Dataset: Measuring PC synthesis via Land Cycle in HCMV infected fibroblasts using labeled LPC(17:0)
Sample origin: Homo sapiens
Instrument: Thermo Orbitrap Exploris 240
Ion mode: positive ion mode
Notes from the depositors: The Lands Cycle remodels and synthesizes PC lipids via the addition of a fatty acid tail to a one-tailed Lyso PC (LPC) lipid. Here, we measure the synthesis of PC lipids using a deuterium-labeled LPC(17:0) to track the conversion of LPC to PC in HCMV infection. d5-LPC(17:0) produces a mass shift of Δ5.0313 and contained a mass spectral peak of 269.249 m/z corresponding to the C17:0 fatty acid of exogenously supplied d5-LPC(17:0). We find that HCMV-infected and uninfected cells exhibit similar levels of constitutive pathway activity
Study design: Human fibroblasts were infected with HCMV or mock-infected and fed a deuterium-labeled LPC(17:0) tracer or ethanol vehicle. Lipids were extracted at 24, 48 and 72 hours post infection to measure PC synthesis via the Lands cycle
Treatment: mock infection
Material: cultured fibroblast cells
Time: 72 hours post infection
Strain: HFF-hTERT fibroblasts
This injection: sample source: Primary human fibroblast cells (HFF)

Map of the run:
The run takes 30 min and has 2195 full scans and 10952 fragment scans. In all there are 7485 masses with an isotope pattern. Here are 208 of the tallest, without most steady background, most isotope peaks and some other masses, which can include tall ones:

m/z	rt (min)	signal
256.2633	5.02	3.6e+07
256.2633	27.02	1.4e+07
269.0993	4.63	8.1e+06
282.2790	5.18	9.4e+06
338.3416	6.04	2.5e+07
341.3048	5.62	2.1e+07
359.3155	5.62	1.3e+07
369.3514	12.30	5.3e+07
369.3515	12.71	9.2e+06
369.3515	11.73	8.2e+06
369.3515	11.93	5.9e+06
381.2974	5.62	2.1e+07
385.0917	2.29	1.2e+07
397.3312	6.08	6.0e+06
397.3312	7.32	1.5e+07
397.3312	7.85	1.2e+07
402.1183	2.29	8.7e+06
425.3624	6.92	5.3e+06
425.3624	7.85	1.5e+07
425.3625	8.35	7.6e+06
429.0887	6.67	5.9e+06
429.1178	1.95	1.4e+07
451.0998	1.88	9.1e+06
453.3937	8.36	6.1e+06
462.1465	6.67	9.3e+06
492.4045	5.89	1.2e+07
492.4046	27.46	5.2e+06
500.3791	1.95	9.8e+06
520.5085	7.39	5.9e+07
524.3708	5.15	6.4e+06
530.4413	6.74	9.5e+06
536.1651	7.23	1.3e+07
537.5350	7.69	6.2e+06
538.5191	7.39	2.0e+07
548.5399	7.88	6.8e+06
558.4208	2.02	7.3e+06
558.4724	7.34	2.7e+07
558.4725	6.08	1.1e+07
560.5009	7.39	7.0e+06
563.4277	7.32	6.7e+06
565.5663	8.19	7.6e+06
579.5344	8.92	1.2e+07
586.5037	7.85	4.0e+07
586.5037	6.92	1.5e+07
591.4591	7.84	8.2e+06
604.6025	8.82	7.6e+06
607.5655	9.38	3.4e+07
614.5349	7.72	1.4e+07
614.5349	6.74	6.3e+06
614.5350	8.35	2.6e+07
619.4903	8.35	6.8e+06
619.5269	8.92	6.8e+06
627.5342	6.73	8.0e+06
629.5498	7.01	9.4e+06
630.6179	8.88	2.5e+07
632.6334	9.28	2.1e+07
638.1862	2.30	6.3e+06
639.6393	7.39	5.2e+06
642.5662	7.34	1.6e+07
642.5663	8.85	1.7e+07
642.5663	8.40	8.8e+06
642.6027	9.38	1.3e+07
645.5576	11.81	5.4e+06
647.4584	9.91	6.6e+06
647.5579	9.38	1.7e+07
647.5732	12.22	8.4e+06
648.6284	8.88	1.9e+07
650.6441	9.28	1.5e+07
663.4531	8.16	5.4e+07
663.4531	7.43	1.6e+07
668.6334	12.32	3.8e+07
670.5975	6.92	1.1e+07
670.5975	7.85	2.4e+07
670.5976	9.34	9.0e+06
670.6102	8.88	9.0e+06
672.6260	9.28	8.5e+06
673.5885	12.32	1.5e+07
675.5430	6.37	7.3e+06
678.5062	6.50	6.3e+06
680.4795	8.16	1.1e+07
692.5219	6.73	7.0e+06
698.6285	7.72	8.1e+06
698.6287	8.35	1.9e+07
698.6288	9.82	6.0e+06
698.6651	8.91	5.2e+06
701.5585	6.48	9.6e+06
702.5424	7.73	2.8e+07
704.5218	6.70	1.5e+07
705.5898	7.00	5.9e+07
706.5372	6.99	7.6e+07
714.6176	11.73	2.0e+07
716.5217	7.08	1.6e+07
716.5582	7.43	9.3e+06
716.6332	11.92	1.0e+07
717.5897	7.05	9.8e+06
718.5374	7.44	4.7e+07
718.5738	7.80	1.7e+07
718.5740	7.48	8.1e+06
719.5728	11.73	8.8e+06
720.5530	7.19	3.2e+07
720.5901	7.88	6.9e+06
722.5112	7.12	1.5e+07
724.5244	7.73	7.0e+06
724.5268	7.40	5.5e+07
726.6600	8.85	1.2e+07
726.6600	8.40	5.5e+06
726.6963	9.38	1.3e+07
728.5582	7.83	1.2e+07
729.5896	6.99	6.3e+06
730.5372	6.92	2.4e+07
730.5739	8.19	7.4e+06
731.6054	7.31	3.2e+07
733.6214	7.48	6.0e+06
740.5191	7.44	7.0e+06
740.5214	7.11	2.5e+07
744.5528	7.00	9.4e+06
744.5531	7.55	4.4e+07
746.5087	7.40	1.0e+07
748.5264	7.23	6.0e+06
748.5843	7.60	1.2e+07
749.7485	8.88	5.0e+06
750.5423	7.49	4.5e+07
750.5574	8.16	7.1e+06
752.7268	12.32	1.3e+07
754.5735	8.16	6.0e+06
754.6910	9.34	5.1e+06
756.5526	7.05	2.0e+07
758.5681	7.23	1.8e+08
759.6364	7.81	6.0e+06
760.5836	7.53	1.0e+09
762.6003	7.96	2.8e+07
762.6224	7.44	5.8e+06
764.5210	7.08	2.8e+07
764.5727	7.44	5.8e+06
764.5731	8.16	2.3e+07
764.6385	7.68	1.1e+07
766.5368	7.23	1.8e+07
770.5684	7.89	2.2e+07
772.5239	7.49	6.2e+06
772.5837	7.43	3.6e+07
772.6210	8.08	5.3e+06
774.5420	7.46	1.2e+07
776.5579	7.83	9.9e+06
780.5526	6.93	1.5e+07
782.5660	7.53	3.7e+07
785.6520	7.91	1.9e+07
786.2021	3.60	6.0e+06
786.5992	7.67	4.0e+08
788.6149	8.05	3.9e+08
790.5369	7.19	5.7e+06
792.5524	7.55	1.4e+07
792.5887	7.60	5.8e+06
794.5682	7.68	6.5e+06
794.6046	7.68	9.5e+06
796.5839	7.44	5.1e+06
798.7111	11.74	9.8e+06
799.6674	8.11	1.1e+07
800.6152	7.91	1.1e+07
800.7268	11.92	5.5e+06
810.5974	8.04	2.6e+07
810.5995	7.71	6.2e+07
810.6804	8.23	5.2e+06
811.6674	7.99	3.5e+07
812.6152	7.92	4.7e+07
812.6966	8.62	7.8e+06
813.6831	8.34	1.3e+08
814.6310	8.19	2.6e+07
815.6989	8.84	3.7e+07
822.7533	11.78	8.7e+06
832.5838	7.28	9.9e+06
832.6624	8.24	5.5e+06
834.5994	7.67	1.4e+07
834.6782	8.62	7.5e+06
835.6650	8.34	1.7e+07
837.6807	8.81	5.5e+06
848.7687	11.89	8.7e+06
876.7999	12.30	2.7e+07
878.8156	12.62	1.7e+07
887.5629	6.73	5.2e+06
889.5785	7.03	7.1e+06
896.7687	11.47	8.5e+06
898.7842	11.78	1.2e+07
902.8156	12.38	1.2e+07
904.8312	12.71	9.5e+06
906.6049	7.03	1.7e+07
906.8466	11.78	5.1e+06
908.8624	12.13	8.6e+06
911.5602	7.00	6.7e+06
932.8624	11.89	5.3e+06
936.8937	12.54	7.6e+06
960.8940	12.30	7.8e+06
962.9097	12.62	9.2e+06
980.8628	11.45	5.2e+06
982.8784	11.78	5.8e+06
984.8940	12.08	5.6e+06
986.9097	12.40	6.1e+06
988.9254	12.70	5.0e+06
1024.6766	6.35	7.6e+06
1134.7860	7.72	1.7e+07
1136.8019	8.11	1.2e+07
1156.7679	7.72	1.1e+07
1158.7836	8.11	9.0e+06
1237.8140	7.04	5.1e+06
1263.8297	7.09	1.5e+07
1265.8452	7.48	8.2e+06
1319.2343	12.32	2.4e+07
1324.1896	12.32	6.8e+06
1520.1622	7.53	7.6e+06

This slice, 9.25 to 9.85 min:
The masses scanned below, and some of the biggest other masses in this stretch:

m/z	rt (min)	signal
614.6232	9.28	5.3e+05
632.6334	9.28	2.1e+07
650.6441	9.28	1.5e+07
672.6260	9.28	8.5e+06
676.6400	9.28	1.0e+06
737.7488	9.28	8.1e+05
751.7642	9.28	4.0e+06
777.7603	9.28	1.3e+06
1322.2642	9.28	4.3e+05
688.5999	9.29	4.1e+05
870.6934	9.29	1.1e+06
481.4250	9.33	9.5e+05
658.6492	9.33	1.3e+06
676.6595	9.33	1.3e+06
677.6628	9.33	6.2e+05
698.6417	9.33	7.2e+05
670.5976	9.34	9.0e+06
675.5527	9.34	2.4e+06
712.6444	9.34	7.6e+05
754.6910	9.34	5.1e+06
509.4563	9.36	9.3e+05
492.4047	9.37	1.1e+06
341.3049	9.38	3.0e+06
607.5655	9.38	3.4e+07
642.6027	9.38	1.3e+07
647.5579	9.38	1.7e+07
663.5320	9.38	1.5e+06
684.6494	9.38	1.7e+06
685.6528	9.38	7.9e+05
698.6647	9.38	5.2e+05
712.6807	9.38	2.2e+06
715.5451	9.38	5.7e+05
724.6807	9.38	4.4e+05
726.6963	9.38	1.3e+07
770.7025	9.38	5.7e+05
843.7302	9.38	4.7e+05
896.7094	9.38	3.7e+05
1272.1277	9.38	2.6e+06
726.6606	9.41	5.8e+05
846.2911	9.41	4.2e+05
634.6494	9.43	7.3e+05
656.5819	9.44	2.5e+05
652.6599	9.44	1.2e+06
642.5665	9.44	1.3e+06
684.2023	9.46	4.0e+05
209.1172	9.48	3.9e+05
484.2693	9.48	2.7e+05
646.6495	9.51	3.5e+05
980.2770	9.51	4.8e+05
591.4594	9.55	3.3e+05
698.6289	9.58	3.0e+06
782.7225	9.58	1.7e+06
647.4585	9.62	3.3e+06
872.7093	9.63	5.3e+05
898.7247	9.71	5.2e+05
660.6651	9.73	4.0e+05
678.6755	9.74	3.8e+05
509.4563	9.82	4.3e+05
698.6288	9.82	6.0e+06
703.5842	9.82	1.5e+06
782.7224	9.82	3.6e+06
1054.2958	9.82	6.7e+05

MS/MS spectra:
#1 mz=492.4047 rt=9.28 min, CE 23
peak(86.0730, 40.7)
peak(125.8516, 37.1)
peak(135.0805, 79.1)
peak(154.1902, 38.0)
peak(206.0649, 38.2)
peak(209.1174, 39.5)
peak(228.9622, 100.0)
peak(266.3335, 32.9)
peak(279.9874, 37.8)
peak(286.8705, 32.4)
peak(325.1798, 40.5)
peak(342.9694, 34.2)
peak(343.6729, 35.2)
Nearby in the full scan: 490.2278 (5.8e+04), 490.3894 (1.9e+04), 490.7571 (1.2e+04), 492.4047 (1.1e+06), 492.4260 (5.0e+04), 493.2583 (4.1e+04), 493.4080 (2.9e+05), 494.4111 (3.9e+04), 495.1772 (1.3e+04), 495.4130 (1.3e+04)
Best ion formula, uncertain: C30H54NO4+. This scan alone may not settle the call. Much of the strong signal is not assigned to this ion.

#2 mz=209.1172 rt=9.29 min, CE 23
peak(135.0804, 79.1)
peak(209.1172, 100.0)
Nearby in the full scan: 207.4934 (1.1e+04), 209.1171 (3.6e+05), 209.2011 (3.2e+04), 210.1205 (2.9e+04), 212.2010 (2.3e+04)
Likely formula C12H16O3 ([M+H]+, ion C12H17O3+).
Assigned peaks:
135.0804 = C9H11O+ loss of C3H6O2
209.1172 = C12H17O3+ (precursor)

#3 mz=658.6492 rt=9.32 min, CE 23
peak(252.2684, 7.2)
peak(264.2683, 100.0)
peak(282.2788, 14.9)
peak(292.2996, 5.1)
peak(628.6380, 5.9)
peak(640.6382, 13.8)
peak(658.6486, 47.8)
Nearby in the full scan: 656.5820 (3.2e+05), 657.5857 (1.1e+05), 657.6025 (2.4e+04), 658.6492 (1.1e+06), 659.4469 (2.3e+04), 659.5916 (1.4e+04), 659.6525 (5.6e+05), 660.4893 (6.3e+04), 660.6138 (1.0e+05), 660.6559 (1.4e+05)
Composition C44H84NO2+; not identified further. Class: Sphingolipids.
Assigned peaks:
252.2684 = C17H34N+
264.2683 = C18H34N+
282.2788 = C18H36NO+
292.2996 = C20H38N+
628.6380 = C43H82NO+ loss of CH2O
640.6382 = C44H82NO+ loss of H2O
658.6486 = C44H84NO2+ (precursor)

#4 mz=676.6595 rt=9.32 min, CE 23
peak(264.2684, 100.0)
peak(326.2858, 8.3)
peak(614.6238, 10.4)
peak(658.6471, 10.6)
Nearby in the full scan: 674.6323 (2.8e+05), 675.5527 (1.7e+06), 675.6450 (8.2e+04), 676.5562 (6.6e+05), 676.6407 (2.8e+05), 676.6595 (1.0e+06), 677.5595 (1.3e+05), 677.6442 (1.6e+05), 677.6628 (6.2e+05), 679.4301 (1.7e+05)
Tentatively the lipid Cer 44:2;O2 (C44H85NO3, [M+H]+).
Assigned peaks:
264.2684 = C18H34N+
614.6238 = C42H80NO+ loss of C2H6O2

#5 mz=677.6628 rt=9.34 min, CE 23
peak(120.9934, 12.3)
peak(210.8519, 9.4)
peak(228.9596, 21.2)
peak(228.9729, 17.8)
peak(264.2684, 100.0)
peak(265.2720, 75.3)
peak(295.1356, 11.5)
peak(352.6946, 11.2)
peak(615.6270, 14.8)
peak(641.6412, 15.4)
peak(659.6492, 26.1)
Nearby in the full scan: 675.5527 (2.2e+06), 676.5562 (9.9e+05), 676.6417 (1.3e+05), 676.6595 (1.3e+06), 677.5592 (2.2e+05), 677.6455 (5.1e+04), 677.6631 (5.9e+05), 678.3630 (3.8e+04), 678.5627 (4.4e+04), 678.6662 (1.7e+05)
Best ion formula, uncertain: C44H86NO3+. What was isolated is the M+1 isotope of that ion.

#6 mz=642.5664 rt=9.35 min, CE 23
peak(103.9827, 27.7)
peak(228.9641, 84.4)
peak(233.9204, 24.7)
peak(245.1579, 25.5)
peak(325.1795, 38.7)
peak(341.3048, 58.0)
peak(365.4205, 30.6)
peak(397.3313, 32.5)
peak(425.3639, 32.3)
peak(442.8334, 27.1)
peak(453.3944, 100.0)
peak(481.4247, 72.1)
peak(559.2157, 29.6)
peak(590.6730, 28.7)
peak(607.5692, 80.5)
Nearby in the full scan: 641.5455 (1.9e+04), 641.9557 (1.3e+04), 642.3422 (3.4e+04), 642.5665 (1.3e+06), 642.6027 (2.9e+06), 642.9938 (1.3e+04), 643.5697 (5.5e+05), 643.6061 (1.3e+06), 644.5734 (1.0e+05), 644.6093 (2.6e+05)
Likely formula C38H72O6 ([M+NH4]+, ion C38H76NO6+). The spectrum may be mixed.

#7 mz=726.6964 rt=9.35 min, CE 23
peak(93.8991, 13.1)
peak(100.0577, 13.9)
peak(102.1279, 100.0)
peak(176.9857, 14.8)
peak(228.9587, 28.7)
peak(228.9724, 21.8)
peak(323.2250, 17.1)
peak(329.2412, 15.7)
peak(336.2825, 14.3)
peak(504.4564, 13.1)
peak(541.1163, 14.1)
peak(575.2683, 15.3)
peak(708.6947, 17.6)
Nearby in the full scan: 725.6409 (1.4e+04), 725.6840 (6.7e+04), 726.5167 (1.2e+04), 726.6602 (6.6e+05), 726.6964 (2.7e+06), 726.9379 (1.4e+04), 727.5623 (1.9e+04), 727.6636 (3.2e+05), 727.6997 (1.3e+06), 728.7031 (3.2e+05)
Tentatively the lipid Cer 45:0;O4 (C45H91NO5, [M+H]+).

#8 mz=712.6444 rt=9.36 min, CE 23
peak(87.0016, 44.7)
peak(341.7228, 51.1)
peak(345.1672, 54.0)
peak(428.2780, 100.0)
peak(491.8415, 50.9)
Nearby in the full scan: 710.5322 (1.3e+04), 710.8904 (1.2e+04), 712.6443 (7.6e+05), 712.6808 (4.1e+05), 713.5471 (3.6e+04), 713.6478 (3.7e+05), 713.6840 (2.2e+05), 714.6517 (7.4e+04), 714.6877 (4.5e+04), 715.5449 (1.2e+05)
Best ion formula, uncertain: C43H86NO6+. This scan alone may not settle the call.

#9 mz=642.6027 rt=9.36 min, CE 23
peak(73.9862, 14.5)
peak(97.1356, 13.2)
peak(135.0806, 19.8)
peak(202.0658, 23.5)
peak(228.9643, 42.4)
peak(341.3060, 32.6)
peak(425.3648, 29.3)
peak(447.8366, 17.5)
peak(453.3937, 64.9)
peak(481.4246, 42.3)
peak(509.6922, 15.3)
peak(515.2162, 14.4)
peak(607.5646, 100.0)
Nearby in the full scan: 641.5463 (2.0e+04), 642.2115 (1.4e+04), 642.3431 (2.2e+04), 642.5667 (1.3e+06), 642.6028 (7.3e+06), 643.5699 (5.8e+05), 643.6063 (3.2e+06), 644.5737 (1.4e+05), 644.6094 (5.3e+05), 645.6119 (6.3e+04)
diacylglycerol; DG 18:0_18:0; C39H76O5; [M+NH4]+.
Assigned peaks:
135.0806 = C9H11O+
607.5646 = C39H75O4+ loss of H2O + NH3

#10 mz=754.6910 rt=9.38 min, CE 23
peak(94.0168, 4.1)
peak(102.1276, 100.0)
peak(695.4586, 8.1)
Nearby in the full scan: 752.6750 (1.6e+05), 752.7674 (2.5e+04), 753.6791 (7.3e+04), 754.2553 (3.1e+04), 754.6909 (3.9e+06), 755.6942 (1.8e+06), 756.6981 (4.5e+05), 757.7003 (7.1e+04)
Best ion formula, uncertain: C46H92NO6+.

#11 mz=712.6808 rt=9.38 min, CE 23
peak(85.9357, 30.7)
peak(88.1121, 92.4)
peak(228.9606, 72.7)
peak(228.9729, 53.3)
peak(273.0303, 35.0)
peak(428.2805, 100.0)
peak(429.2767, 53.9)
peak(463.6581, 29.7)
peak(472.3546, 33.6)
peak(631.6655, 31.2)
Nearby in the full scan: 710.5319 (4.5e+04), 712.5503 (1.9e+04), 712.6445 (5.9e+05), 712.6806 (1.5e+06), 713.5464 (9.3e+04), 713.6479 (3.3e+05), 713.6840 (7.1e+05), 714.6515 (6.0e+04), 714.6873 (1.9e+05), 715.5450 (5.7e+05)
Best ion formula, uncertain: C44H90NO5+.

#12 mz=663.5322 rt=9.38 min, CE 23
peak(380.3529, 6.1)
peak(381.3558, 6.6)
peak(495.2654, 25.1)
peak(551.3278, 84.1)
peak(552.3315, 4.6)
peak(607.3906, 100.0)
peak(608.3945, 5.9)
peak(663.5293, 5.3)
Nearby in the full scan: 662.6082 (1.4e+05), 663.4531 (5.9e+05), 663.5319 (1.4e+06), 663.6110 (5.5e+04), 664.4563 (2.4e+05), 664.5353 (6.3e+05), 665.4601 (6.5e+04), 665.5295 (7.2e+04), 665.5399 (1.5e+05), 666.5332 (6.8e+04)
Elutes with scan 9, and together they fit one molecule, C39H76O5, as [M+NH4]+ there and [M+K]+ here. That would make the ion C39H76KO5+.

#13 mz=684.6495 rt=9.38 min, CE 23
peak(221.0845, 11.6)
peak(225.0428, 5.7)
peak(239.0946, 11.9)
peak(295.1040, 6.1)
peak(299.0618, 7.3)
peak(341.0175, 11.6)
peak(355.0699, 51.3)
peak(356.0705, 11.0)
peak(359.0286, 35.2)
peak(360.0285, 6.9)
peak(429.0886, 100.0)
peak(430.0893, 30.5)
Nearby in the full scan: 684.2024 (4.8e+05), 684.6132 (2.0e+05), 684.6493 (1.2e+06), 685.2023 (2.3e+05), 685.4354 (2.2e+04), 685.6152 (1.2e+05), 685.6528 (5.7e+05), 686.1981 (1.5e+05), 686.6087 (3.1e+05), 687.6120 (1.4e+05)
Best ion formula, uncertain: C42H86NO5+. This spectrum alone may not be enough to confirm it. Much of the strong signal is not assigned to this ion.

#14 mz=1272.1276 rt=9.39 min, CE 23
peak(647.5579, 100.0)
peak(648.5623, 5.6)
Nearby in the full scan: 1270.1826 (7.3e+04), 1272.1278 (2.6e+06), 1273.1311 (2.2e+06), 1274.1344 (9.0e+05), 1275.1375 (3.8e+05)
Elutes with scan 9, and the two masses fit one molecule, C39H76O5, as [M+NH4]+ there and [2M+Na]+ here. That would make the ion C78H152NaO10+.

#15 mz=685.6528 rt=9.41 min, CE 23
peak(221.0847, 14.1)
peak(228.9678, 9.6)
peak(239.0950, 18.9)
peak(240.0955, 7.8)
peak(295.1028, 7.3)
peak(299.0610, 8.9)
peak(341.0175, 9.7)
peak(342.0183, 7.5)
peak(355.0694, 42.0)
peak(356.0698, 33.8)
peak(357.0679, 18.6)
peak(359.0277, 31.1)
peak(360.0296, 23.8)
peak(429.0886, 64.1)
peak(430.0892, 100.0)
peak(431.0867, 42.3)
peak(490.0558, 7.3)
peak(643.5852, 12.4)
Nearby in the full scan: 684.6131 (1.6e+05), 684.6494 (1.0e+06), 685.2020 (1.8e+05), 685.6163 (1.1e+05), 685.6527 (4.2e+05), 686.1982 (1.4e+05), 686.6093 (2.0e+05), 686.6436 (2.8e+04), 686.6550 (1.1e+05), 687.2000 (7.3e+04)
Likely siloxane background ion. The spectrum may be mixed.

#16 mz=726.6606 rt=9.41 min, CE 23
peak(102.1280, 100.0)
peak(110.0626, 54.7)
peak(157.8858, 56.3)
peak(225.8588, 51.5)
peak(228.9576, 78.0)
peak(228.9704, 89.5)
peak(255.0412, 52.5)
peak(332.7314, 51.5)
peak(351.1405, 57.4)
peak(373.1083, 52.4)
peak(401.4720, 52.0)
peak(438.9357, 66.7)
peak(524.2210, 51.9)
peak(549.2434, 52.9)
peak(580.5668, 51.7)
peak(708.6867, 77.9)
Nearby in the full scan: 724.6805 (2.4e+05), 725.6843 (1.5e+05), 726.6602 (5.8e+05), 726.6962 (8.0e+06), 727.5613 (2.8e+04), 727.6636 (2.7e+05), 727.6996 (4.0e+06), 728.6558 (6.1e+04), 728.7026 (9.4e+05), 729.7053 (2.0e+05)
Best ion formula, uncertain: C44H88NO6+. Much of the strong signal is not assigned to this ion. The spectrum may be mixed.

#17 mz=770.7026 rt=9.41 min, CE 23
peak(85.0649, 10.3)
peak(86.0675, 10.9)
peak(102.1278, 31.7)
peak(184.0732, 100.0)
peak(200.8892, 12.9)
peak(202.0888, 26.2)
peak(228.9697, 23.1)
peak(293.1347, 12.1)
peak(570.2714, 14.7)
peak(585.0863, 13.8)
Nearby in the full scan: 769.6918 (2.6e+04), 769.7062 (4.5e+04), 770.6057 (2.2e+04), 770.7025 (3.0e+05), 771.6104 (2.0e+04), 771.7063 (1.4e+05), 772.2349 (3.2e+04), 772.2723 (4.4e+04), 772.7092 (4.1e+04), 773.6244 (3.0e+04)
No annotation.

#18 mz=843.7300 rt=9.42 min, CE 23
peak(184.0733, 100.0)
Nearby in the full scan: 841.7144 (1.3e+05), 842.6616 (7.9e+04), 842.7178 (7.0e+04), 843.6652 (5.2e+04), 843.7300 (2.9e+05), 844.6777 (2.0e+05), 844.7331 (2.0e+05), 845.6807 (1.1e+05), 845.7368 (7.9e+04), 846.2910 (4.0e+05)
Likely formula C49H99N2O6P ([M+H]+, ion C49H100N2O6P+). Class: Sphingolipids.
Assigned peaks:
184.0733 = C5H15NO4P+

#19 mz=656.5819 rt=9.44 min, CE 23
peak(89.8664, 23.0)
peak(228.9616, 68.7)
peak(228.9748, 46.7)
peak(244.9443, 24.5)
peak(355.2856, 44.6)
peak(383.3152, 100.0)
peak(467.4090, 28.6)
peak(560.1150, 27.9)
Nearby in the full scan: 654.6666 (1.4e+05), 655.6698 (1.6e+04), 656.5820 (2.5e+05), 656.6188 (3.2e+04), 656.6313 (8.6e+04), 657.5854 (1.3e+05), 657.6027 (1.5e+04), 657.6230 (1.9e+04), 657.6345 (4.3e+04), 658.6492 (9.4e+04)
Level 3: TG 36:0 | C39H74O6 | [M+NH4]+.
Assigned peaks:
383.3152 = C23H43O4+
467.4090 = C29H55O4+ loss of C10H23NO2

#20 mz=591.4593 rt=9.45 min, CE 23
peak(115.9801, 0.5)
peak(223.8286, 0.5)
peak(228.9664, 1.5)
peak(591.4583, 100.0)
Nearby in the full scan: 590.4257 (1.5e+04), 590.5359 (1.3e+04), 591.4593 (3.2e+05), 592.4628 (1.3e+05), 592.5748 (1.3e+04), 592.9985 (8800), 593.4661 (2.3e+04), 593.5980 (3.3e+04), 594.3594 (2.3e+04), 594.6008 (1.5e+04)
Composition C34H64NaO6+; not identified further. This ion alone may not settle the call.

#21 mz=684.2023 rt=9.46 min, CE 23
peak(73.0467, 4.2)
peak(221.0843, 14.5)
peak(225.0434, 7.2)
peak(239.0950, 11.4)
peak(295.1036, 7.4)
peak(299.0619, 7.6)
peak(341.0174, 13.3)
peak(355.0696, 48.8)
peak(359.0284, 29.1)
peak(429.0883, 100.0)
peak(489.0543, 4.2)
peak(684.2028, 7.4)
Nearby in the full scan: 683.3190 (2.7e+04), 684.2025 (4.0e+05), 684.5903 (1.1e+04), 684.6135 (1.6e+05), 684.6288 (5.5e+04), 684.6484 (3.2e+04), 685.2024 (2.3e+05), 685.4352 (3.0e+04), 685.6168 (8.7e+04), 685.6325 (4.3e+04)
Likely siloxane background ion.

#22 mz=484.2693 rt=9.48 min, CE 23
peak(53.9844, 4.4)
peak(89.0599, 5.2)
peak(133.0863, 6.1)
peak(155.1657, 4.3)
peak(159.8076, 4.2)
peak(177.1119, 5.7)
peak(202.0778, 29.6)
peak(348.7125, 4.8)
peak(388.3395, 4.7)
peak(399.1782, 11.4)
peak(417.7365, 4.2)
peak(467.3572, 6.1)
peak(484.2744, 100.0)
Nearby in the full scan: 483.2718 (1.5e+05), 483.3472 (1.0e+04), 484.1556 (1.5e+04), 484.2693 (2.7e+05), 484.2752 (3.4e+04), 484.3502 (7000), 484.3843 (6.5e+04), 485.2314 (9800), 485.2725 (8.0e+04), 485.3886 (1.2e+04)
Unknown.

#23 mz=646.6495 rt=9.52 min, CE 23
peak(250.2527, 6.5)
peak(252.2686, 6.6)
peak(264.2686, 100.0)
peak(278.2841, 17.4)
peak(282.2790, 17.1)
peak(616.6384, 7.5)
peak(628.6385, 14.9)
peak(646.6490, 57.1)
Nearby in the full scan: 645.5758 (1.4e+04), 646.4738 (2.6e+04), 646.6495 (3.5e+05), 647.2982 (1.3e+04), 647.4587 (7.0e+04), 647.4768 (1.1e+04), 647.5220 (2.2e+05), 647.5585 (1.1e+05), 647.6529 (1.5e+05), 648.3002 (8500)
Level 3: Cer 18:1;O2/25:0 | C43H85NO3 | [M+H-H2O]+.
Assigned peaks:
250.2527 = C17H32N+
252.2686 = C17H34N+
264.2686 = C18H34N+
278.2841 = C19H36N+
282.2790 = C18H36NO+
616.6384 = C42H82NO+ loss of CH2O
628.6385 = C43H82NO+ loss of H2O
646.6490 = C43H84NO2+ (precursor)

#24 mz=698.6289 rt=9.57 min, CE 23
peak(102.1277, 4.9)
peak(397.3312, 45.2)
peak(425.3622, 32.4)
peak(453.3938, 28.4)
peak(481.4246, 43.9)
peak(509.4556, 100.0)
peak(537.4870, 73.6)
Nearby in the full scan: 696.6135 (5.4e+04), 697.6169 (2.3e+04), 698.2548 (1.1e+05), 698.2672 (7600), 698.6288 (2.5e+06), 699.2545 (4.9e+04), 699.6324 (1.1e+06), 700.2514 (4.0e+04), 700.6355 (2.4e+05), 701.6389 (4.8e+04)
Likely formula C42H80O6 ([M+NH4]+, ion C42H84NO6+). Class: Glycerolipids.
Assigned peaks:
397.3312 = C24H45O4+
425.3622 = C26H49O4+
453.3938 = C28H53O4+
481.4246 = C30H57O4+
509.4556 = C32H61O4+ loss of C10H23NO2
537.4870 = C34H65O4+ loss of C8H19NO2

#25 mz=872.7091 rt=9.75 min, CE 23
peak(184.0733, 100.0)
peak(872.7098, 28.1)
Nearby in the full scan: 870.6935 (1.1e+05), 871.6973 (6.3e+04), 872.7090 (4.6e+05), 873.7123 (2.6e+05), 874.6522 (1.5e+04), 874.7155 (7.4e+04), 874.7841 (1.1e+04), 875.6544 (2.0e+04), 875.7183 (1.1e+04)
Likely formula C50H98NO8P ([M+H]+, ion C50H99NO8P+). Class: Glycerophospholipids.
Assigned peaks:
184.0733 = C5H15NO4P+
872.7098 = C50H99NO8P+ (precursor)

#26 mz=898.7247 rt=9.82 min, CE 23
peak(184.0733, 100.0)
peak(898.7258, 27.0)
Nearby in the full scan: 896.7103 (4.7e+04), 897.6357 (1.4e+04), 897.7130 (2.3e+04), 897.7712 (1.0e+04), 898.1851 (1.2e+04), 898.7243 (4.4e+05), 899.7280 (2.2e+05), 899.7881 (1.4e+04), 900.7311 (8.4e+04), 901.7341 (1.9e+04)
Likely formula C52H100NO8P ([M+H]+, ion C52H101NO8P+). Class: Glycerophospholipids.
Assigned peaks:
184.0733 = C5H15NO4P+
898.7258 = C52H101NO8P+ (precursor)

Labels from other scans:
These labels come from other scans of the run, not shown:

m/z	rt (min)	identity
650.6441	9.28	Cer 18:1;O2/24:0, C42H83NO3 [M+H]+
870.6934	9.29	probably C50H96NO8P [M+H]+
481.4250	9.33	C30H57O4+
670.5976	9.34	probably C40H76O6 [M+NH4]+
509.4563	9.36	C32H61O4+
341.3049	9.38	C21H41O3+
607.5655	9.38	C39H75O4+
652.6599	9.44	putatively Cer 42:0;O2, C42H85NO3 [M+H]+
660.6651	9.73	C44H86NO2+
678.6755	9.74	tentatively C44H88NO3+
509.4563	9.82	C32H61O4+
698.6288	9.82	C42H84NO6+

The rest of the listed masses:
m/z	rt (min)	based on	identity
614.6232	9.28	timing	probably [M+H-2H2O]+ of the molecule that gives 650.6441 (Cer 18:1;O2/24:0)
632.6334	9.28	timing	probably [M+H-H2O]+ of the molecule that gives 650.6441 (Cer 18:1;O2/24:0)
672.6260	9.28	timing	probably [M+Na]+ of the molecule that gives 650.6441 (Cer 18:1;O2/24:0)
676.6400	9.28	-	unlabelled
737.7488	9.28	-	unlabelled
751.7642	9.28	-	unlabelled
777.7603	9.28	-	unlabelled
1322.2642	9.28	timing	probably [2M+Na]+ of the molecule that gives 650.6441 (Cer 18:1;O2/24:0)
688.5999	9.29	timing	probably [M+K]+ of the molecule that gives 650.6441 (Cer 18:1;O2/24:0)
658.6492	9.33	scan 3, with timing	probably [M+H-H2O]+ of the molecule that gives 676.6595 (tentatively Cer 44:2;O2)
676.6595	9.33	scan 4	tentatively Cer 44:2;O2, C44H85NO3 [M+H]+
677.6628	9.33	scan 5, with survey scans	probably an isotope peak of 676.6595
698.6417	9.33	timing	probably [M+Na]+ of the molecule that gives 676.6595 (tentatively Cer 44:2;O2)
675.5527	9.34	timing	probably [M+Na]+ of the molecule that gives 670.5976 (C40H76O6)
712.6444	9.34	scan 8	tentatively C43H86NO6+
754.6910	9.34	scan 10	tentatively C46H92NO6+
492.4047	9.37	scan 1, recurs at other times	tentatively C30H54NO4+ (the spectrum may be mixed) (perhaps background, or a peak's tail)
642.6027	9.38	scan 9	DG 18:0_18:0, C39H76O5 [M+NH4]+
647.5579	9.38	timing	probably [M+Na]+ of the molecule that gives 642.6027 (DG 18:0_18:0)
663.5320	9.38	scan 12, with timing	probably [M+K]+ of the molecule that gives 642.6027 (DG 18:0_18:0)
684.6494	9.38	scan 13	tentatively C42H86NO5+ (the spectrum may be mixed)
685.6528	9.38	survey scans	probably an isotope peak of 684.6494
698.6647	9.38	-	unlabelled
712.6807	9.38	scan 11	tentatively C44H90NO5+
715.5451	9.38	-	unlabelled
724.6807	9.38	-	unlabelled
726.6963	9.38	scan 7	tentatively Cer 45:0;O4, C45H91NO5 [M+H]+
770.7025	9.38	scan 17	unlabelled
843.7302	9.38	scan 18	probably C49H99N2O6P [M+H]+
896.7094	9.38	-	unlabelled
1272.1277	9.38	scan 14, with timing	probably [2M+Na]+ of the molecule that gives 642.6027 (DG 18:0_18:0)
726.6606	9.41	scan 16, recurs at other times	tentatively C44H88NO6+ (the spectrum may be mixed) (perhaps background, or a peak's tail)
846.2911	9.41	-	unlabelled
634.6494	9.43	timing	probably [M+H-H2O]+ of the molecule that gives 652.6599 (putatively Cer 42:0;O2)
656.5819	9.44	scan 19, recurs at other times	TG 36:0, C39H74O6 [M+NH4]+ (perhaps background, or a peak's tail)
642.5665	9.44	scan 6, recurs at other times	probably C38H72O6 [M+NH4]+ (the spectrum may be mixed) (perhaps background, or a peak's tail)
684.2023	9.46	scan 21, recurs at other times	probably a siloxane background ion (perhaps background, or a peak's tail)
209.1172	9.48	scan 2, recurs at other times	probably C12H16O3 [M+H]+ (perhaps background, or a peak's tail)
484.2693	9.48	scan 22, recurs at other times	unlabelled (perhaps background, or a peak's tail)
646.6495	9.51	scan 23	Cer 18:1;O2/25:0, C43H85NO3 [M+H-H2O]+
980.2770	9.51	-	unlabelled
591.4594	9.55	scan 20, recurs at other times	probably C34H64NaO6+ (perhaps background, or a peak's tail)
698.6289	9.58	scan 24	probably C42H80O6 [M+NH4]+
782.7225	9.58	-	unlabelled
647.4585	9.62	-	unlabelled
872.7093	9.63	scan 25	probably C50H98NO8P [M+H]+
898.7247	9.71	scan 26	probably C52H100NO8P [M+H]+
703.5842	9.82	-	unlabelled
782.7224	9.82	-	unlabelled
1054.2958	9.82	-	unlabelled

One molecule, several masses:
- At 9.28 min, 6 masses probably come from one molecule, Cer 18:1;O2/24:0 (C42H83NO3): 650.6441 [M+H]+, 672.6260 [M+Na]+, 688.5999 [M+K]+, 632.6334 [M+H-H2O]+, 614.6232 [M+H-2H2O]+ and 1322.2642 [2M+Na]+.
- At 9.33 min, 3 masses probably come from one molecule, tentatively Cer 44:2;O2 (C44H85NO3): 676.6595 [M+H]+, 698.6417 [M+Na]+ and 658.6492 [M+H-H2O]+.
- At 9.34 min, 2 masses probably come from one molecule, C40H76O6: 670.5976 [M+NH4]+ and 675.5527 [M+Na]+.
- At 9.38 min, 4 masses probably come from one molecule, DG 18:0_18:0 (C39H76O5): 642.6027 [M+NH4]+, 647.5579 [M+Na]+, 663.5320 [M+K]+ and 1272.1277 [2M+Na]+.
- At 9.44 min, 2 masses probably come from one molecule, putatively Cer 42:0;O2 (C42H85NO3): 652.6599 [M+H]+ and 634.6494 [M+H-H2O]+.